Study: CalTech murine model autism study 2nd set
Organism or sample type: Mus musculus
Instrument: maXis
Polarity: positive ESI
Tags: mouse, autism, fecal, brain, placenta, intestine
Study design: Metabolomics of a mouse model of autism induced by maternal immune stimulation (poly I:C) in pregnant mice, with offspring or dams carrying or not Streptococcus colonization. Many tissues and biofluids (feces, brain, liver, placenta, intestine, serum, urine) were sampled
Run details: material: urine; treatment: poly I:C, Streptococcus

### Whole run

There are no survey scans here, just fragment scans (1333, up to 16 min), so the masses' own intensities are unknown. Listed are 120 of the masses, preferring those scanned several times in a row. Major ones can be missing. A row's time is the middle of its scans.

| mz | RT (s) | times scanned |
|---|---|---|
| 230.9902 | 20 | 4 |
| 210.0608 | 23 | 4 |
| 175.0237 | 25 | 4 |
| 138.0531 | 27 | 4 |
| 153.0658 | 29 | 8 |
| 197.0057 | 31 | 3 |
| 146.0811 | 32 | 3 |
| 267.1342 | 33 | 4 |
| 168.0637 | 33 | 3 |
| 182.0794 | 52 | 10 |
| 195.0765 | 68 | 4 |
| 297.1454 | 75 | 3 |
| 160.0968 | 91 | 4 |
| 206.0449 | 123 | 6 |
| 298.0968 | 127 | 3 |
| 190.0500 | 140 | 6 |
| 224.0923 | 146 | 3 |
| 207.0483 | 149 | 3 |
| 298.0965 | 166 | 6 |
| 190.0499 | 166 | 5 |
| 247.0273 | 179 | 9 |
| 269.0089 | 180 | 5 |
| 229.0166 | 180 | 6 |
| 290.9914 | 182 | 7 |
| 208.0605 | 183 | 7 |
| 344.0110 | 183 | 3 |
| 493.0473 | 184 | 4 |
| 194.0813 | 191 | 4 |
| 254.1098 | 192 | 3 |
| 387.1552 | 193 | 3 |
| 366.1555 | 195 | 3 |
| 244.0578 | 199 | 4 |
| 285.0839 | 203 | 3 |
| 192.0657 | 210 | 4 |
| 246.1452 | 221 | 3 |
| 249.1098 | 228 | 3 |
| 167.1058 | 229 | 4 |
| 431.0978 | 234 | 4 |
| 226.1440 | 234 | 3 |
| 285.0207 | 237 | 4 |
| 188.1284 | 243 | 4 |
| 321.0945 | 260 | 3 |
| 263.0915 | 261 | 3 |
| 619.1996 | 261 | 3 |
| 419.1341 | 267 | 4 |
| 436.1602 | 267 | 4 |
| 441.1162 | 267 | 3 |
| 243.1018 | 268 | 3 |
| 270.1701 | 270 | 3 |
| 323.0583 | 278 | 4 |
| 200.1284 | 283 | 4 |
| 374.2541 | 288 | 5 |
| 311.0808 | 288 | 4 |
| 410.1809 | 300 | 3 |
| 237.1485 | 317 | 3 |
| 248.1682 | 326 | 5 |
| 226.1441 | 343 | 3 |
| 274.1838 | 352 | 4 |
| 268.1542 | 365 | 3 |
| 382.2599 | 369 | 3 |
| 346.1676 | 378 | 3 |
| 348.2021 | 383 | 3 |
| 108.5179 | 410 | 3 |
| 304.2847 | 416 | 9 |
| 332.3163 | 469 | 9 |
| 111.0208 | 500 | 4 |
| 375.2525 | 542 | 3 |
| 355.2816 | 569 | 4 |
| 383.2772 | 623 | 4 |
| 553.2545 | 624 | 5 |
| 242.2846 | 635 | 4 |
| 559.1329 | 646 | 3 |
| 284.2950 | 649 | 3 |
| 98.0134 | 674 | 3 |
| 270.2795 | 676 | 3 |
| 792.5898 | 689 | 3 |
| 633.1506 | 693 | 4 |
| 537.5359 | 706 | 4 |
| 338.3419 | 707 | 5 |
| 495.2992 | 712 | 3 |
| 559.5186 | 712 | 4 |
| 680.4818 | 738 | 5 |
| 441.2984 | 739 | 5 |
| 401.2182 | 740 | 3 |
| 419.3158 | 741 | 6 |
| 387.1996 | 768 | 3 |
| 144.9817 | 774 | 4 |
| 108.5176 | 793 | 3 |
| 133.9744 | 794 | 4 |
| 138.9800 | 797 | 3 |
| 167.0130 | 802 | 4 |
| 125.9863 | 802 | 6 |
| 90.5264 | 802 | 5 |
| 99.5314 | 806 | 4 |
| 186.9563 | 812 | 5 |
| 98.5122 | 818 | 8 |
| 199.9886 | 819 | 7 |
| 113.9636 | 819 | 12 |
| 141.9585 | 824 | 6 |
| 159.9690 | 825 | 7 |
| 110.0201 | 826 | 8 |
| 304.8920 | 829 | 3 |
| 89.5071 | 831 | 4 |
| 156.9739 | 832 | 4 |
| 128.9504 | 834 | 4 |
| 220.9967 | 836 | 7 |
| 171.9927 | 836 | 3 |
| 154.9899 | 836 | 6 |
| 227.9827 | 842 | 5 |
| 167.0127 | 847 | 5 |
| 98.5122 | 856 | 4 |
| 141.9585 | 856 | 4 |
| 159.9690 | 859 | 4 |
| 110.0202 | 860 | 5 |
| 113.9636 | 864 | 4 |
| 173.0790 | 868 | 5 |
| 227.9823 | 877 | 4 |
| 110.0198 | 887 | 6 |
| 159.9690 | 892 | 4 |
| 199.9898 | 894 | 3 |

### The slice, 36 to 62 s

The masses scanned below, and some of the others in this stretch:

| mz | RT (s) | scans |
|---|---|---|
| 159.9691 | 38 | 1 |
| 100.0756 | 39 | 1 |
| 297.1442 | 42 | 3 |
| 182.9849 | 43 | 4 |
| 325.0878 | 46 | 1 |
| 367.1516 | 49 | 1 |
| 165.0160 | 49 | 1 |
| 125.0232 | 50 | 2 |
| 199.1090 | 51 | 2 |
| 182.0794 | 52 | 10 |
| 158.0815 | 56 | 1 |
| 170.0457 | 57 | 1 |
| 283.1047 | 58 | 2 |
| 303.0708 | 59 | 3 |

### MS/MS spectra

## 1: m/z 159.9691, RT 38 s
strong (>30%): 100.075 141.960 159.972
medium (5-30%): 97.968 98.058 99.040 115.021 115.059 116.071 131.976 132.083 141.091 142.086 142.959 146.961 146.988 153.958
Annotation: Best ion formula, uncertain: C4H2NO4S+. This scan alone may not settle the call.

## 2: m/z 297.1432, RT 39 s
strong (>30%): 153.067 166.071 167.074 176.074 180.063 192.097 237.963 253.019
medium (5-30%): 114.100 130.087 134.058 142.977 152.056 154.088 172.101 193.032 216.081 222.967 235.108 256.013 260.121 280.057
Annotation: Unknown.

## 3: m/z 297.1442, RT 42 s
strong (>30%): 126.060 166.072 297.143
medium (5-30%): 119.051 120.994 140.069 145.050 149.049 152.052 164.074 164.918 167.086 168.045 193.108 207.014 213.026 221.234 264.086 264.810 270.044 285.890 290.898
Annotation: Best ion formula, uncertain: C14H21N2O5+. The call may need more than this one scan.

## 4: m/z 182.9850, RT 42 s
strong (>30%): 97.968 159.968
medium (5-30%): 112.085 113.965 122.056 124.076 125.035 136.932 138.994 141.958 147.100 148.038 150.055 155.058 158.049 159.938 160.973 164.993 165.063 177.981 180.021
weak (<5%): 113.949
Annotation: Likely inorganic or metal-containing ion. Confidence 0.80.

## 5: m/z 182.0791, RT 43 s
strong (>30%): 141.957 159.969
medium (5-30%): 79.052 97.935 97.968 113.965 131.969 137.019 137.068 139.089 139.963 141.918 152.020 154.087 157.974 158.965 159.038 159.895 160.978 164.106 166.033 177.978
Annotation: Likely inorganic or metal-containing ion. Confidence 0.80.

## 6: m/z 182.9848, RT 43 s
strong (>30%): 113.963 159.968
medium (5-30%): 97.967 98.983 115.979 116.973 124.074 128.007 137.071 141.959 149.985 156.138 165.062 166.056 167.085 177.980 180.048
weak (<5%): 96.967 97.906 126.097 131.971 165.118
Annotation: Likely inorganic or metal-containing ion. Confidence 0.80.

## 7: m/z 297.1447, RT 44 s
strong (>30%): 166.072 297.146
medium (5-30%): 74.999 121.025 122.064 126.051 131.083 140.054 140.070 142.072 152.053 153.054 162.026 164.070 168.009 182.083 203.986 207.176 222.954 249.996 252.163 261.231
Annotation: Candidate ion formulas, none certain: C14H21N2O5+, score 0.09.

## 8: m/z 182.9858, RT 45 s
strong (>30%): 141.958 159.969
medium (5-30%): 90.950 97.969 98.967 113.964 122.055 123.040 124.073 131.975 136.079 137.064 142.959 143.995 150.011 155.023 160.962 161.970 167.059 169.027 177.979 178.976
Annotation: Likely inorganic or metal-containing ion. Confidence 0.80.

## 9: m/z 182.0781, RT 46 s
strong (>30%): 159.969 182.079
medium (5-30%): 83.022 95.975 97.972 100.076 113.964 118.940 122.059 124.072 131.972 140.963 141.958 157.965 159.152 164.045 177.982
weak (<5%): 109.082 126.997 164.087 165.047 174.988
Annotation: Likely inorganic or metal-containing ion. Confidence 0.80.

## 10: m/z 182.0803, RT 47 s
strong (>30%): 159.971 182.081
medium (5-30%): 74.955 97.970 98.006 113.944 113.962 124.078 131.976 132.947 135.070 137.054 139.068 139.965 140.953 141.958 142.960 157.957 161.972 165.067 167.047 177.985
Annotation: Likely inorganic or metal-containing ion. This scan alone may not settle the call. Confidence 0.76.

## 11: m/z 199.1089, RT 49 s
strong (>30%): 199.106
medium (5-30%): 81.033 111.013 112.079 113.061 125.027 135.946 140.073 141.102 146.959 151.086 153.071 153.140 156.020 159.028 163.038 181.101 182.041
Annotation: Best ion formula, uncertain: C9H15N2O3+. This scan alone may not settle the call.

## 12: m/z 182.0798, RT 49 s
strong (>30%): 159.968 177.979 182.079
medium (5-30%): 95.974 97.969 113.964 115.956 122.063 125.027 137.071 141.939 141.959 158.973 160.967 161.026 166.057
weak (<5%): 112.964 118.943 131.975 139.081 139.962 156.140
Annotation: Likely inorganic or metal-containing ion. Confidence 0.80.

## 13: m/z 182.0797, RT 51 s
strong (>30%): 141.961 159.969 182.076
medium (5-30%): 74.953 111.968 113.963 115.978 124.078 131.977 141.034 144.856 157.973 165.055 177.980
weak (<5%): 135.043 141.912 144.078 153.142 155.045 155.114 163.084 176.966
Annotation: Likely inorganic or metal-containing ion. Confidence 0.80.

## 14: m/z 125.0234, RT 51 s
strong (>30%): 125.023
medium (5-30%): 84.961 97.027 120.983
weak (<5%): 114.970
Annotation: Best ion formula, uncertain: C6H5O3+. May be an in-source fragment.

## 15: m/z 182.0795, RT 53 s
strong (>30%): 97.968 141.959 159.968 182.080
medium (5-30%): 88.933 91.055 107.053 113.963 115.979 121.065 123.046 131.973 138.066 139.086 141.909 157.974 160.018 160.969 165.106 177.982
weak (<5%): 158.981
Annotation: Likely inorganic or metal-containing ion. Confidence 0.80.

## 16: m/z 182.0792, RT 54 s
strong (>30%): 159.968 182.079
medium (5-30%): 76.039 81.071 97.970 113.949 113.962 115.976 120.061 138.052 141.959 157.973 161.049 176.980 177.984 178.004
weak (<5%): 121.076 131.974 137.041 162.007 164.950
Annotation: Likely inorganic or metal-containing ion. Confidence 0.80.

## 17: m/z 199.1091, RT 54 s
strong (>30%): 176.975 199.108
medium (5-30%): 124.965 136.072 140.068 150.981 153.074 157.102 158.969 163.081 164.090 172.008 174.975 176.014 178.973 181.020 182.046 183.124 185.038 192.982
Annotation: Best ion formula, uncertain: C9H15N2O3+. This scan alone may not settle the call. Some main peaks are unassigned, so the spectrum may be mixed.

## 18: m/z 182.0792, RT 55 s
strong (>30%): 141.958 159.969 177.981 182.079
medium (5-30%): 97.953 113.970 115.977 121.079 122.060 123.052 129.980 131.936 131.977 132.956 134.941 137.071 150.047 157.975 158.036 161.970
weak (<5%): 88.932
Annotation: Likely inorganic or metal-containing ion. This scan alone may not settle the call. Confidence 0.78.

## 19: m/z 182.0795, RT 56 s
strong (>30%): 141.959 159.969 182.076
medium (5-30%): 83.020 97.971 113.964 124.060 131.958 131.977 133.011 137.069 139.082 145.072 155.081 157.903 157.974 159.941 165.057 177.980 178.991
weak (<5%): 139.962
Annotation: Likely inorganic or metal-containing ion. Confidence 0.80.

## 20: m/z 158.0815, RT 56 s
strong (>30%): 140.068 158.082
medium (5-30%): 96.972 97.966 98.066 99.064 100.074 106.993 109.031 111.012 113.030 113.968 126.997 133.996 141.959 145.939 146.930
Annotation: Best ion formula, uncertain: C7H12NO3+. The call may need more than this one scan.

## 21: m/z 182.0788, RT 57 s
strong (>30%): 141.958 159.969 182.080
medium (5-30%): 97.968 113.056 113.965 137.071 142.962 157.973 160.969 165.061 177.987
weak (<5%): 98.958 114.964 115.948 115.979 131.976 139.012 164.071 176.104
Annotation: Likely inorganic or metal-containing ion. Confidence 0.80.

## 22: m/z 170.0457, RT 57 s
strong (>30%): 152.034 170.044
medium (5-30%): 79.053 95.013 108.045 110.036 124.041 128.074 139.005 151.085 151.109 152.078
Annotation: Ion C7H8NO4+, likely [M+H]+ of C7H7NO4; structure open.

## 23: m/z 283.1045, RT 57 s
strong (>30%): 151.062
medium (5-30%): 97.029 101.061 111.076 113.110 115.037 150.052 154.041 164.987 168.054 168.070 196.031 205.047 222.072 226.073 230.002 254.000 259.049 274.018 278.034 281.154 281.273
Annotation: Mass differences fit C5H8O4 to 151.062. Candidate ion formulas, none certain: C11H15N4O5+, score 0.12.

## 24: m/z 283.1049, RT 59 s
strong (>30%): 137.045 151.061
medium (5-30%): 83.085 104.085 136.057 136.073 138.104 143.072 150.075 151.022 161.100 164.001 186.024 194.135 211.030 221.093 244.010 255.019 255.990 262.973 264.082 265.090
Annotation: Mass differences fit C5H8O4 to 151.061.

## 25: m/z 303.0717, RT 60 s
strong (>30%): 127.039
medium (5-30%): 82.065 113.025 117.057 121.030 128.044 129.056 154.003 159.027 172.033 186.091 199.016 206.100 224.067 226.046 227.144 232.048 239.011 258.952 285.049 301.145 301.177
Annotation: Mass differences fit C6H8O6 to 127.039.

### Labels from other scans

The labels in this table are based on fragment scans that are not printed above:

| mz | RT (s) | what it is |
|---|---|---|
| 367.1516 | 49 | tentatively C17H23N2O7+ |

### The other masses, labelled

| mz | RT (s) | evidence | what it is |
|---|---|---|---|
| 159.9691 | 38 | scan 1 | tentatively C4H2NO4S+ |
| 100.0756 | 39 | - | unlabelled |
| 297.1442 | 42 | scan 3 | tentatively C14H21N2O5+ |
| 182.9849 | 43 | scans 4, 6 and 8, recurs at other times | probably an inorganic or metal-containing ion (perhaps background, or a peak's tail) |
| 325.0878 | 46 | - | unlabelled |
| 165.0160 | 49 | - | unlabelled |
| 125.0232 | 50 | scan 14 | tentatively C6H5O3+ |
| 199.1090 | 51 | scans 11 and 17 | tentatively C9H15N2O3+ |
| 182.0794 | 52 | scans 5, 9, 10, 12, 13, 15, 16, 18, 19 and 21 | probably an inorganic or metal-containing ion |
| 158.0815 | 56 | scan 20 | tentatively C7H12NO3+ |
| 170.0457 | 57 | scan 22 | probably C7H7NO4 [M+H]+ |
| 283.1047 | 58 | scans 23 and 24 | unlabelled |
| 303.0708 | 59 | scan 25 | unlabelled |